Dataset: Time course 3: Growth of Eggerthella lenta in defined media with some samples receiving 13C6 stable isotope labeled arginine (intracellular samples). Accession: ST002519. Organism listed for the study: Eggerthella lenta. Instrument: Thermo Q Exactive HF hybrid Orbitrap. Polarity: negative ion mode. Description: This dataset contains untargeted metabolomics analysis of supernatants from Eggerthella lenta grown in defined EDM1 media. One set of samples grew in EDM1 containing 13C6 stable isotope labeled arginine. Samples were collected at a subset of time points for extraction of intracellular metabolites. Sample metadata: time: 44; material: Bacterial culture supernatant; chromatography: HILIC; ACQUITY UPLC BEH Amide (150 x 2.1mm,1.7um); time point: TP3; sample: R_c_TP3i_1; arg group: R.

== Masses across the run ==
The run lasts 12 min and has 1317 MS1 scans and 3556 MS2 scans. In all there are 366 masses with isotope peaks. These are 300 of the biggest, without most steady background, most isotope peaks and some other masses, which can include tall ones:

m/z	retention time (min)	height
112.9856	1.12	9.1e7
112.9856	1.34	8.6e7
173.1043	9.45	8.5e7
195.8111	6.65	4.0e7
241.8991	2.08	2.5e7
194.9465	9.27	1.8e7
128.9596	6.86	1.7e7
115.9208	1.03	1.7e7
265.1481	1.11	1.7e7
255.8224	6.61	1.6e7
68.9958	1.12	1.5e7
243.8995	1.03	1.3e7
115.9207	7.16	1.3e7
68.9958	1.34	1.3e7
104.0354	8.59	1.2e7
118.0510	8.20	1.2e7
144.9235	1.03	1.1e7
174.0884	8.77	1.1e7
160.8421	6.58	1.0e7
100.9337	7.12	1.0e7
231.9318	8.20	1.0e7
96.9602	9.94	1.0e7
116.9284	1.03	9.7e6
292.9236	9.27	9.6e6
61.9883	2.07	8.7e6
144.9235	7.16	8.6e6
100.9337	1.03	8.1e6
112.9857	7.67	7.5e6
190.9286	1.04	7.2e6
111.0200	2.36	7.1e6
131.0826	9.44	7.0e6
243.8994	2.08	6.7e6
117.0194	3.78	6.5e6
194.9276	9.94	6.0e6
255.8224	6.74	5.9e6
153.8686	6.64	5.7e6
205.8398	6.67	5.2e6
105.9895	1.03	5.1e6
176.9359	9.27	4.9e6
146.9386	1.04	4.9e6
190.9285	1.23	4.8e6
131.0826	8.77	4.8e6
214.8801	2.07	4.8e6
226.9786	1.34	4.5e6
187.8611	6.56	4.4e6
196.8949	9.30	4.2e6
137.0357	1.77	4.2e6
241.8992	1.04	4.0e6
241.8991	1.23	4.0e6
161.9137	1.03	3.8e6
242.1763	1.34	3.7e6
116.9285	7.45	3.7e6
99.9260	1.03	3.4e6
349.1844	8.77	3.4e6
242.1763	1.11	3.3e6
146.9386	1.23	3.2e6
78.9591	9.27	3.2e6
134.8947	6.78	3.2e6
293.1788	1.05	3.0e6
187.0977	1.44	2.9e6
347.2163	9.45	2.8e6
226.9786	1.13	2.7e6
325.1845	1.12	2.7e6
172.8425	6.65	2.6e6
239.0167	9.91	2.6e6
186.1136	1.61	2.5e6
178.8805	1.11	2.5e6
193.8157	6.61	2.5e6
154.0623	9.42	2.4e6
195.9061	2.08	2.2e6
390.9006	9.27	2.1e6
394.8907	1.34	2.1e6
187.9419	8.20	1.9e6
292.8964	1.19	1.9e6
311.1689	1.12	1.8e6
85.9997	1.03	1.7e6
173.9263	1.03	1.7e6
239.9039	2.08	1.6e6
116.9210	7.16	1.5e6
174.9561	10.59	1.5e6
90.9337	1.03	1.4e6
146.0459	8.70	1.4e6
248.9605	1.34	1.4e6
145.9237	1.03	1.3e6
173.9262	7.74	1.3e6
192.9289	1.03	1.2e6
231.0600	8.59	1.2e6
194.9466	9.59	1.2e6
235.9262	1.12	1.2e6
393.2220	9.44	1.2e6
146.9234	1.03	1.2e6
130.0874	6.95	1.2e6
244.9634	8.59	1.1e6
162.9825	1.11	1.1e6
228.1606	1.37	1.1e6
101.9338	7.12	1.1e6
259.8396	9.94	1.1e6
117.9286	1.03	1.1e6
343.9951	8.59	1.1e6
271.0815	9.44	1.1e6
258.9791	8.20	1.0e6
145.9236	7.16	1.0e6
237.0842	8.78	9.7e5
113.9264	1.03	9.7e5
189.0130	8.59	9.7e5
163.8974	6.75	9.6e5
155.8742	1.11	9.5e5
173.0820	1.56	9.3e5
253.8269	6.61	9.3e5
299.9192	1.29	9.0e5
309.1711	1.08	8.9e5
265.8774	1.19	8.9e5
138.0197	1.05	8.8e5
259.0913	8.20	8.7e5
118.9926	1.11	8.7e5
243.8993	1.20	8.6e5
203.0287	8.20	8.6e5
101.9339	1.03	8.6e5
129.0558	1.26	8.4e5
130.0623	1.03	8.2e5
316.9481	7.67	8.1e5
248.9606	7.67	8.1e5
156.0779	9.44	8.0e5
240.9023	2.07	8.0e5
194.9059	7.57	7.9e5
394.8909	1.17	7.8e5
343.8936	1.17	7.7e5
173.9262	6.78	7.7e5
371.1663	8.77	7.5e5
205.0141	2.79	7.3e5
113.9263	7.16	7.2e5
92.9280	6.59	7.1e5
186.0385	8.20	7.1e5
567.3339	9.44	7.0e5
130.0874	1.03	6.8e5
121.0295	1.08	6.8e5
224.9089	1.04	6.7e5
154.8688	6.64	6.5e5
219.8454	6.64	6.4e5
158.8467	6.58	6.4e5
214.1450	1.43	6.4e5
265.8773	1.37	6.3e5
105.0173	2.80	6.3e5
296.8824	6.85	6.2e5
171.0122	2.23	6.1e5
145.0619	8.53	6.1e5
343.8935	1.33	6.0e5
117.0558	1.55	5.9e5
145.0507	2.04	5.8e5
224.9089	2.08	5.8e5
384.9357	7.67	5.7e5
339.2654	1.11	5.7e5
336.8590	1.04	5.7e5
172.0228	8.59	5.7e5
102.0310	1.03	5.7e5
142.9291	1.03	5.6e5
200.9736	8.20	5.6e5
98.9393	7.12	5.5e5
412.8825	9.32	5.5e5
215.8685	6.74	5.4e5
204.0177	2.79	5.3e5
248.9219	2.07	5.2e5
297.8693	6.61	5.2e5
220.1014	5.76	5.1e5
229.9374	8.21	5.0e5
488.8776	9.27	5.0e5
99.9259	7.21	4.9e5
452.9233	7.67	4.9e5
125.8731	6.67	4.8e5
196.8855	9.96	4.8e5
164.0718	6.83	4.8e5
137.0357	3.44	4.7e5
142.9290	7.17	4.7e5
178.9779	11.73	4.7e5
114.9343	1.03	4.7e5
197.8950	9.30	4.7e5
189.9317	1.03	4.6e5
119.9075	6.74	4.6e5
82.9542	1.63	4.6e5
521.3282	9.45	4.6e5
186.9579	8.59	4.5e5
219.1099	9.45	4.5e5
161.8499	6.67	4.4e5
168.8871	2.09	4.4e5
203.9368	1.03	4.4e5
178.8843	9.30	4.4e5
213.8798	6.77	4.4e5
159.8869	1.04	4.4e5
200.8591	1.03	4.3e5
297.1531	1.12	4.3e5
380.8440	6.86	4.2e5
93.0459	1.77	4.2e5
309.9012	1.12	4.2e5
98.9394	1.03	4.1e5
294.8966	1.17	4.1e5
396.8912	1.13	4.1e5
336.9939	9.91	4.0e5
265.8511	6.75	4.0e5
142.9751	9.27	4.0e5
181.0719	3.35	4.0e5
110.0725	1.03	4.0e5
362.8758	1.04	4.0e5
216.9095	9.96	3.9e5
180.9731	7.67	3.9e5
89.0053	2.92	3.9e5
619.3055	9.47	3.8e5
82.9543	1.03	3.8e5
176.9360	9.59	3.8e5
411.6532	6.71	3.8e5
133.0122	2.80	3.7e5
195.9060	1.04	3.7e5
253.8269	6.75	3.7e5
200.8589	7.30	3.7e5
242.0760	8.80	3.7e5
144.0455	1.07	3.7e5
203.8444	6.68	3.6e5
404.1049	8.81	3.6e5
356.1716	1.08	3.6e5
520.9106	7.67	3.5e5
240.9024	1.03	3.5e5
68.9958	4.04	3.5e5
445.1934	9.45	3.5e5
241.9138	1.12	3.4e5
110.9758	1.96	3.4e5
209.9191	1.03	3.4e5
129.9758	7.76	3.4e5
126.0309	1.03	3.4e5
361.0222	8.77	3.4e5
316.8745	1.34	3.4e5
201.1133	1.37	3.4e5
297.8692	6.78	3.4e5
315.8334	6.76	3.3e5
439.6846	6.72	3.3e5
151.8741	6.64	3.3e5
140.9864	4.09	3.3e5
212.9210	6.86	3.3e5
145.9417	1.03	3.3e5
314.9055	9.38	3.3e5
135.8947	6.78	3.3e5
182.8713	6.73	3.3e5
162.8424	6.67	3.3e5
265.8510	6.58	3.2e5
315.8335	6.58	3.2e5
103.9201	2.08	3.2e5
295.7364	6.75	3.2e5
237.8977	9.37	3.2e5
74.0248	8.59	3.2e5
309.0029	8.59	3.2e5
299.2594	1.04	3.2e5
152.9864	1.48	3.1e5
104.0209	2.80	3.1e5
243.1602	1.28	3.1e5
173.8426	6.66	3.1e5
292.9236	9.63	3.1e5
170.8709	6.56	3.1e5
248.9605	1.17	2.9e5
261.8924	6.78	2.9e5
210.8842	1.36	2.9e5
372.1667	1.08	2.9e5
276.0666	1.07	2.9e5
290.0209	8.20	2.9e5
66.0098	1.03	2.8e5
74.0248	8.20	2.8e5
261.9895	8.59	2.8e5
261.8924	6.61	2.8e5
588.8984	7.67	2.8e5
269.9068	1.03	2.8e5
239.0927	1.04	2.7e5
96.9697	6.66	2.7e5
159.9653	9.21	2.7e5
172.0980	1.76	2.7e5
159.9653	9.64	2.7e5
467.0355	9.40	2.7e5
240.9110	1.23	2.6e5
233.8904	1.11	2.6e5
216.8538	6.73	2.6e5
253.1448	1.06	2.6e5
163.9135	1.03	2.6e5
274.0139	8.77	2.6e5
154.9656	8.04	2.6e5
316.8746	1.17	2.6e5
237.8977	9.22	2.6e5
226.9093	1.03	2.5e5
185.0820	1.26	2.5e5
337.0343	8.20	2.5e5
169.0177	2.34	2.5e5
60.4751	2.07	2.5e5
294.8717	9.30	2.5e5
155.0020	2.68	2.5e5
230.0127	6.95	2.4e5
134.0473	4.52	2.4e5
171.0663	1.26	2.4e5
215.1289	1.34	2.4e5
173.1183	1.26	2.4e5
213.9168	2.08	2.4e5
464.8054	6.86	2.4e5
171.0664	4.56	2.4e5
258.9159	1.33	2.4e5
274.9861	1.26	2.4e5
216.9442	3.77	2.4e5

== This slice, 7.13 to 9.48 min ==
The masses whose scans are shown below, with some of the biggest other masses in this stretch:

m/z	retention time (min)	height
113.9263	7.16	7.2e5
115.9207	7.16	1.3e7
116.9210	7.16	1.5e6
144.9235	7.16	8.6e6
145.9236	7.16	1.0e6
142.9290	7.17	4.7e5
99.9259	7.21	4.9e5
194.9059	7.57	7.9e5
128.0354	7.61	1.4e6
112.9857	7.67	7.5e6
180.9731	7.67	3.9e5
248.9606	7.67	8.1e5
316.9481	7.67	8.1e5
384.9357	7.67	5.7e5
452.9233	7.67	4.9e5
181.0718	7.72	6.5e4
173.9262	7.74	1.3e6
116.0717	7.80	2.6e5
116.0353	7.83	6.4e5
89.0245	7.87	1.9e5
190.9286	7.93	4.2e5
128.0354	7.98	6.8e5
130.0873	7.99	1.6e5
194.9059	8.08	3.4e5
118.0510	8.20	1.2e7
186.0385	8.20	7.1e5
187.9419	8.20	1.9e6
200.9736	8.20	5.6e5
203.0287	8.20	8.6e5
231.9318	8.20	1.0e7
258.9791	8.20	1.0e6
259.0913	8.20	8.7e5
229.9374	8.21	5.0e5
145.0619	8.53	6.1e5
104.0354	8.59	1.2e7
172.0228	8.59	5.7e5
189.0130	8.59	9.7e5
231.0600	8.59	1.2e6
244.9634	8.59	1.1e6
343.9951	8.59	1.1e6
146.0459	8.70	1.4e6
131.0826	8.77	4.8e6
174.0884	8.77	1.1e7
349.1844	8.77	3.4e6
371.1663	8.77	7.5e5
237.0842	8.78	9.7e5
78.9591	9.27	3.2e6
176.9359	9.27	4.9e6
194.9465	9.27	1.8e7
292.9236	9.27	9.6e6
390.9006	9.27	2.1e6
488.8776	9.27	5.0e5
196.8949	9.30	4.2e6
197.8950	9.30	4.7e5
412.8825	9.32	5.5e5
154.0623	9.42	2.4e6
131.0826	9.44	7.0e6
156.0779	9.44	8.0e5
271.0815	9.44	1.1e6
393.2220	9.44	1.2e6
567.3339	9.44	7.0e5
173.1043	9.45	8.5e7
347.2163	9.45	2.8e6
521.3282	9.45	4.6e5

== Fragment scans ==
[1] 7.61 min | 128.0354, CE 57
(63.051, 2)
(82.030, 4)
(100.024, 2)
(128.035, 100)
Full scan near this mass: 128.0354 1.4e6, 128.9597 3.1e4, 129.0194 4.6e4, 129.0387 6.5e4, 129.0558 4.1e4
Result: The ion is C5H6NO3-. Estimated probability 1.00.
Fragment ions:
  128.035 = C5H6NO3- precursor
  82.030 = C4H4NO- (CH2O2 lost)

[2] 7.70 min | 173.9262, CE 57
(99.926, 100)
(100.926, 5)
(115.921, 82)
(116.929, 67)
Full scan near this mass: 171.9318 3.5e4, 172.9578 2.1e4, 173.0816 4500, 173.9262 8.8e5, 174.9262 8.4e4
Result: Reads as metal adduct ion. Estimated probability 0.86.

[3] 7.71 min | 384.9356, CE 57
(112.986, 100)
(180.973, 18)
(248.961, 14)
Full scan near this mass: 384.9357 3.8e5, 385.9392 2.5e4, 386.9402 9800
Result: Probably not a sample metabolite as such: salt cluster ion, C6O6F9Na2-. Estimated probability 0.96.

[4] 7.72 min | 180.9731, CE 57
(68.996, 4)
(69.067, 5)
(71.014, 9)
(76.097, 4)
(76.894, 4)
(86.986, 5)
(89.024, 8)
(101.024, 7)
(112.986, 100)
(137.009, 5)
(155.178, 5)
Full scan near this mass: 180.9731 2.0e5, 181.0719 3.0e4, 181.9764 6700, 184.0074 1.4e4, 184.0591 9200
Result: Likely formula C2HF3O2 ([M-H+HCOONa]-, ion C3HF3NaO4-). Another ion of the same compound would help confirm this. Estimated probability 0.91.
Fragment ions:
  112.986 = C2F3O2- (CHNaO2 lost)
  86.986 = CHFNaO2- (C2F2O2 lost)
  68.996 = CF3-

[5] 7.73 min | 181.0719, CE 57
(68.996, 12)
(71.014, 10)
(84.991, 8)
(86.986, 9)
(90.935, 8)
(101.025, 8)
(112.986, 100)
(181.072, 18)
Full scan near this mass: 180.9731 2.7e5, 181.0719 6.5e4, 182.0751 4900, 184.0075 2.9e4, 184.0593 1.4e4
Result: The ion is C6H13O6-. A better scan would help confirm this. Much of the strong signal is not assigned to this ion. The spectrum may be mixed.

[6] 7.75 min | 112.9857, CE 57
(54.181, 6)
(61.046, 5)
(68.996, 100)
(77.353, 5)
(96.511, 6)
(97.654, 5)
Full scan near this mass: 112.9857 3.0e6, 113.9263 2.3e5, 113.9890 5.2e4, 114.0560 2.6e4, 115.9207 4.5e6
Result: Elutes with scan 4, and together they fit one molecule, C2HF3O2, as [M-H+HCOONa]- there and [M-H]- here. Likely Trifluoroacetic acid, O=C(O)C(F)(F)F (C2HF3O2, [M-H]-). A better scan would help confirm this. Estimated probability 0.76.
Ranked candidates for C2HF3O2 [M-H]-:
  Trifluoroacetic acid, O=C(O)C(F)(F)F 0.76
  something else 0.24
Fragment ions:
  68.996 = CF3- (CO2 lost)

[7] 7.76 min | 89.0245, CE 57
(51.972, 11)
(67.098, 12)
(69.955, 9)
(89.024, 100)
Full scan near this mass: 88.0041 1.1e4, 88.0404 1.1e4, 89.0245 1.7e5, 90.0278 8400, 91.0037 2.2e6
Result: Best ion formula, uncertain: C3H5O3-.

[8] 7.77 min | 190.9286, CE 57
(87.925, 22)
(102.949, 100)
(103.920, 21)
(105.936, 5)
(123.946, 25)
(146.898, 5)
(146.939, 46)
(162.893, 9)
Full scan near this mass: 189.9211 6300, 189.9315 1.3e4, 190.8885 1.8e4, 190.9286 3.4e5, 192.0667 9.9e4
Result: Reads as inorganic or metal-containing ion. Estimated probability 0.80.

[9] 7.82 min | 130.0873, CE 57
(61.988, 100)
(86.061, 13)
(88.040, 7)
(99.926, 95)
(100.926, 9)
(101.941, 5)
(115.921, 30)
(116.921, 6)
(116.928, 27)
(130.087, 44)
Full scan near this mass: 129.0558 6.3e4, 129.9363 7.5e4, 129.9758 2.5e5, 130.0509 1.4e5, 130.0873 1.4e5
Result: Best ion formula, uncertain: C6H12NO2-. Much of the strong signal is not assigned to this ion. The spectrum may be mixed.

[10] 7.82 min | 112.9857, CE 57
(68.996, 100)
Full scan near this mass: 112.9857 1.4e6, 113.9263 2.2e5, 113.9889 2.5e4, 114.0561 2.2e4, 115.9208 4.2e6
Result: Appears at about the same time as scan 4, and together they fit one molecule, C2HF3O2, as [M-H+HCOONa]- there and [M-H]- here. Likely Trifluoroacetic acid, O=C(O)C(F)(F)F (C2HF3O2, [M-H]-). Estimated probability 0.77. Class: Carboxylic acids and derivatives.
Ranked candidates for C2HF3O2 [M-H]-:
  Trifluoroacetic acid, O=C(O)C(F)(F)F 0.77
  something else 0.23
Fragment ions:
  68.996 = CF3- (CO2 lost)

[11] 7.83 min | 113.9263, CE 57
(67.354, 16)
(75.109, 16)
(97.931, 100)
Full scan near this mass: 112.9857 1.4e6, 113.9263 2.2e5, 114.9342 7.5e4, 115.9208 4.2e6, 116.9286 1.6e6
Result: Reads as inorganic or metal-containing ion. A better scan would help confirm this. Estimated probability 0.78.

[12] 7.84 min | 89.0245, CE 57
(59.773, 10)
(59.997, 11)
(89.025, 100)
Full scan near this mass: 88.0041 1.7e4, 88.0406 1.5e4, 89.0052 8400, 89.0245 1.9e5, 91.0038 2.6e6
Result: Best ion formula, uncertain: C3H5O3-. A better scan would help confirm this.

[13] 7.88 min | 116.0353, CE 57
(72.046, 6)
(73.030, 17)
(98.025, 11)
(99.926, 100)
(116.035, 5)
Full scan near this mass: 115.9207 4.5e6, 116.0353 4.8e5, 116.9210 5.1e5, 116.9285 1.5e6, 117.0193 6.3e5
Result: The ion is C4H6NO3-. Much of the strong signal is not assigned to this ion. The spectrum may be mixed.

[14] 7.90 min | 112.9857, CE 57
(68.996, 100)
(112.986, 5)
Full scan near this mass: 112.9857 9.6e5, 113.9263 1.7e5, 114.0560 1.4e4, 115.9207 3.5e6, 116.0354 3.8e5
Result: Appears at about the same time as scan 4, and the two masses fit one molecule, C2HF3O2, as [M-H+HCOONa]- there and [M-H]- here. [M-H]- of C2HF3O2; best candidate, uncertain: Trifluoroacetic acid, O=C(O)C(F)(F)F. A better scan would help confirm this. Estimated probability 0.53.
Ranked candidates for C2HF3O2 [M-H]-:
  Trifluoroacetic acid, O=C(O)C(F)(F)F 0.53
  2,2-difluoro-2-hydroxyacetyl fluoride, O=C(F)C(O)(F)F 0.10
  difluoromethyl carbonofluoridate, O=C(F)OC(F)F 0.03
  something else 0.34
Fragment ions:
  112.986 = C2F3O2- precursor
  68.996 = CF3- (CO2 lost)

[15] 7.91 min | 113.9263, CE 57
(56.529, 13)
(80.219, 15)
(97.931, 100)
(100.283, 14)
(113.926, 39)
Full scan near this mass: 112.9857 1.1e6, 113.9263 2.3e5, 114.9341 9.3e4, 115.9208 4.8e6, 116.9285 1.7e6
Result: Reads as inorganic or metal-containing ion. A better scan would help confirm this. Estimated probability 0.78.

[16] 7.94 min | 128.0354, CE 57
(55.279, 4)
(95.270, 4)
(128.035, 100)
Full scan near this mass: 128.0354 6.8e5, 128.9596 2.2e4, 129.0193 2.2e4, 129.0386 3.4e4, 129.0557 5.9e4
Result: The ion is C5H6NO3-. A better scan would help confirm this.

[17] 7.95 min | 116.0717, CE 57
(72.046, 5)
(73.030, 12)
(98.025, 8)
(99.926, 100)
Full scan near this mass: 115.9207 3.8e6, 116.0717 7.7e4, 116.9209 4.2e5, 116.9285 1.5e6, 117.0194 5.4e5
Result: The ion is C5H10NO2-. Much of the strong signal is not assigned to this ion. The spectrum may be mixed.

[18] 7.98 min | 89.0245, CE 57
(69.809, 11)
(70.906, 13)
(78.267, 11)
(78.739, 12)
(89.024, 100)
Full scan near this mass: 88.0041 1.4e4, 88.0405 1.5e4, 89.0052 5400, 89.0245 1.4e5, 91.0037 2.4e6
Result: Best ion formula, uncertain: C3H5O3-. A better scan would help confirm this.

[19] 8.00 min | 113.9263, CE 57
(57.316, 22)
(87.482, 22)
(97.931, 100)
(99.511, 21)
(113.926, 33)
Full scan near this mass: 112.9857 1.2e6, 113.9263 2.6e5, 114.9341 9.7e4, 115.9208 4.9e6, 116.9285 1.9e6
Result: Reads as inorganic or metal-containing ion. A better scan would help confirm this. Estimated probability 0.78.

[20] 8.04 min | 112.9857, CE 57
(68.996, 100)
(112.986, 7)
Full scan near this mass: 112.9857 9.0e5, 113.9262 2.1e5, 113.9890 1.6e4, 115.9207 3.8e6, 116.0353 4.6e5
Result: This mass peaks at the same time as that of scan 4, and together they fit one molecule, C2HF3O2, as [M-H+HCOONa]- there and [M-H]- here. Likely Trifluoroacetic acid, O=C(O)C(F)(F)F (C2HF3O2, [M-H]-). Estimated probability 0.75. Class: Carboxylic acids and derivatives.
Ranked candidates for C2HF3O2 [M-H]-:
  Trifluoroacetic acid, O=C(O)C(F)(F)F 0.75
  something else 0.25
Fragment ions:
  112.986 = C2F3O2- precursor
  68.996 = CF3- (CO2 lost)

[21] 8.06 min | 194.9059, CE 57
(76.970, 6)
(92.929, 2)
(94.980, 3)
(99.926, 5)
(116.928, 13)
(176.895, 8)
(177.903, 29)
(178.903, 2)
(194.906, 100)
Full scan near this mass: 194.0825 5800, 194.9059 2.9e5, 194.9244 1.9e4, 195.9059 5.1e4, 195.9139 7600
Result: Reads as inorganic or metal-containing ion. Estimated probability 0.80.

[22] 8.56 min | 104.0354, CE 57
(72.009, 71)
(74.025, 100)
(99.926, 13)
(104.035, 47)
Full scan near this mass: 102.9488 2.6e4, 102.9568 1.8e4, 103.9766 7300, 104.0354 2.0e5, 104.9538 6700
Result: [M-H]- of C3H7NO3: SERINE, NC(CO)C(=O)O. Estimated probability 0.92.
Ranked candidates for C3H7NO3 [M-H]-:
  SERINE, NC(CO)C(=O)O 0.92
  something else 0.08
Fragment ions:
  104.035 = C3H6NO3- precursor
  74.025 = C2H4NO2- glycinate
  72.009 = C2H2NO2- (CH4O lost)

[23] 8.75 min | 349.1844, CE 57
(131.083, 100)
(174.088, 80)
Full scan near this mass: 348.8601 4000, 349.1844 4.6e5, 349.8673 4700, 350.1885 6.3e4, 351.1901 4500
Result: The ion is C12H25N6O6-. Estimated probability 0.98.
Fragment ions:
  174.088 = C6H12N3O3-
  131.083 = C5H11N2O2-

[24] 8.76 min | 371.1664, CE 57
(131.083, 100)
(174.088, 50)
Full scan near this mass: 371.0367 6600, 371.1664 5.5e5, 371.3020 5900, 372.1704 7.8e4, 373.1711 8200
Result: The ion is C12H24N6NaO6-. Another ion of the same compound would help confirm this. Estimated probability 0.96.
Fragment ions:
  174.088 = C6H12N3O3-
  131.083 = C5H11N2O2-

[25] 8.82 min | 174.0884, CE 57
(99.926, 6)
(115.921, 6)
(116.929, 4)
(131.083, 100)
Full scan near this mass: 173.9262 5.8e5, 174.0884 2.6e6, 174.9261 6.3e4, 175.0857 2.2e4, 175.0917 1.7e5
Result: Likely Citrulline, NC(=O)NCCCC(N)C(=O)O (C6H13N3O3, [M-H]-). Estimated probability 0.88. Class: Carboxylic acids and derivatives.
Ranked candidates for C6H13N3O3 [M-H]-:
  Citrulline, NC(=O)NCCCC(N)C(=O)O 0.88
  something else 0.12
Fragment ions:
  131.083 = C5H11N2O2- (HNCO lost)

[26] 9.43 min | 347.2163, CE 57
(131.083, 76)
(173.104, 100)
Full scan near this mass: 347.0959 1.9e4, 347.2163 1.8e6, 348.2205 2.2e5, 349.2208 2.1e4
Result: The ion is C12H27N8O4-. Estimated probability 1.00. Class: Carboxylic acids and derivatives.
Fragment ions:
  173.104 = C6H13N4O2-
  131.083 = C5H11N2O2-

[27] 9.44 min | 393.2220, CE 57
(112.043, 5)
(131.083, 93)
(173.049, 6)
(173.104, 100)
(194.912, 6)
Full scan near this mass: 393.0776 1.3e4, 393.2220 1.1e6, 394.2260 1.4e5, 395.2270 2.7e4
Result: The ion is C13H29N8O6-. Another ion of the same compound would help confirm this. Estimated probability 0.98.
Fragment ions:
  173.104 = C6H13N4O2-
  131.083 = C5H11N2O2-

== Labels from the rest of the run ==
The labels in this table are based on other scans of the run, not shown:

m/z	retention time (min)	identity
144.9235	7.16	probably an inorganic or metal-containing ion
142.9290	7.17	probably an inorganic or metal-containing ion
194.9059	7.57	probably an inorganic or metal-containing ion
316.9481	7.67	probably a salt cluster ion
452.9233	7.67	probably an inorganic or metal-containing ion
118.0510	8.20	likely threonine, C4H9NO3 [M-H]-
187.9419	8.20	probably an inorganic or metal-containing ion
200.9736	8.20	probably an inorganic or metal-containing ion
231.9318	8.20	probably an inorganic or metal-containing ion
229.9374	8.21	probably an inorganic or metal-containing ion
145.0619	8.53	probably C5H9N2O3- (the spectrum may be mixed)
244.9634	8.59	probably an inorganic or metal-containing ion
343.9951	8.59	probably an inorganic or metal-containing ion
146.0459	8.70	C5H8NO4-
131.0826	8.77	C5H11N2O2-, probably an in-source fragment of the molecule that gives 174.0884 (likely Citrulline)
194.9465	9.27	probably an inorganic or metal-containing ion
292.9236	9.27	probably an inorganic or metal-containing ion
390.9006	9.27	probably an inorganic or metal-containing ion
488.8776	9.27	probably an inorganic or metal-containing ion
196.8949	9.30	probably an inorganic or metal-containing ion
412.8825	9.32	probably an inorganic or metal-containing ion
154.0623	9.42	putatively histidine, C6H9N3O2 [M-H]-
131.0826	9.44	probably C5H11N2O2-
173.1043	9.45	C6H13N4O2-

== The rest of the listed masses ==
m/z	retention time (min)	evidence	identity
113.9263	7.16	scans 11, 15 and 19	probably an inorganic or metal-containing ion
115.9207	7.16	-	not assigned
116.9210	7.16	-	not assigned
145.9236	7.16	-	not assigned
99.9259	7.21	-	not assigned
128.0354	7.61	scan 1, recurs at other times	C5H6NO3- (perhaps background, or a peak's tail)
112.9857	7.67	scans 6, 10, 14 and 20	likely Trifluoroacetic acid, C2HF3O2 [M-H]-, usually a lab contaminant
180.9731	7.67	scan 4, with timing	probably [M-H+HCOONa]- of the molecule that gives 112.9857 (likely Trifluoroacetic acid), usually a lab contaminant
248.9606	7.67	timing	probably [2M+Na-2H]- of the molecule that gives 112.9857 (likely Trifluoroacetic acid), usually a lab contaminant
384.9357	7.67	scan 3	probably a salt cluster ion
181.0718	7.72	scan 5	probably C6H13O6- (the spectrum may be mixed)
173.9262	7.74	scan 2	probably a metal adduct ion
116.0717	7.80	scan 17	probably C5H10NO2- (the spectrum may be mixed)
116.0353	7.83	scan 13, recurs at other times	probably C4H6NO3- (the spectrum may be mixed) (perhaps background, or a peak's tail)
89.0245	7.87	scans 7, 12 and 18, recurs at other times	tentatively C3H5O3- (perhaps background, or a peak's tail)
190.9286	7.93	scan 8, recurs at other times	probably an inorganic or metal-containing ion (perhaps background, or a peak's tail)
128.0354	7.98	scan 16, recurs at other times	probably C5H6NO3- (perhaps background, or a peak's tail)
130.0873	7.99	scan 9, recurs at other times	tentatively C6H12NO2- (the spectrum may be mixed) (perhaps background, or a peak's tail)
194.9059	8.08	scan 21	probably an inorganic or metal-containing ion
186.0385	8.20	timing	probably [M-H+HCOONa]- of the molecule that gives 118.0510 (likely threonine)
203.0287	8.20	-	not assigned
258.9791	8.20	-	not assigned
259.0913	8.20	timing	probably [2M+Na-2H]- of the molecule that gives 118.0510 (likely threonine)
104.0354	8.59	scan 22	SERINE, C3H7NO3 [M-H]-
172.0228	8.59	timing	probably [M-H+HCOONa]- of the molecule that gives 104.0354 (SERINE)
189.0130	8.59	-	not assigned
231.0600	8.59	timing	probably [2M+Na-2H]- of the molecule that gives 104.0354 (SERINE)
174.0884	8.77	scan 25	likely Citrulline, C6H13N3O3 [M-H]-
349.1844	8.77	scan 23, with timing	probably [2M-H]- of the molecule that gives 174.0884 (likely Citrulline)
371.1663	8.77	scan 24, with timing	probably [2M+Na-2H]- of the molecule that gives 174.0884 (likely Citrulline)
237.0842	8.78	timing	probably [M+NO3]- of the molecule that gives 174.0884 (likely Citrulline)
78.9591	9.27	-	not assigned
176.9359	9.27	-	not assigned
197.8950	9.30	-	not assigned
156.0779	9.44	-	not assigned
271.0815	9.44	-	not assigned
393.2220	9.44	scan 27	probably C13H29N8O6-
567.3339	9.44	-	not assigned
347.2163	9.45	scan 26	C12H27N8O4-
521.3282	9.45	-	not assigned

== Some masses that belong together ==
- At 7.67 min, 3 masses probably come from one molecule, likely Trifluoroacetic acid (C2HF3O2), usually a lab contaminant: 112.9857 [M-H]-, 180.9731 [M-H+HCOONa]- and 248.9606 [2M+Na-2H]-.
- At 8.20 min, 3 masses probably come from one molecule, likely threonine (C4H9NO3): 118.0510 [M-H]-, 186.0385 [M-H+HCOONa]- and 259.0913 [2M+Na-2H]-.
- At 8.59 min, 3 masses probably come from one molecule, SERINE (C3H7NO3): 104.0354 [M-H]-, 172.0228 [M-H+HCOONa]- and 231.0600 [2M+Na-2H]-.
- At 8.77 min, 5 masses probably come from one molecule, likely Citrulline (C6H13N3O3): 174.0884 [M-H]-, 237.0842 [M+NO3]-, 349.1844 [2M-H]-, 371.1663 [2M+Na-2H]- and 131.0826 fragment.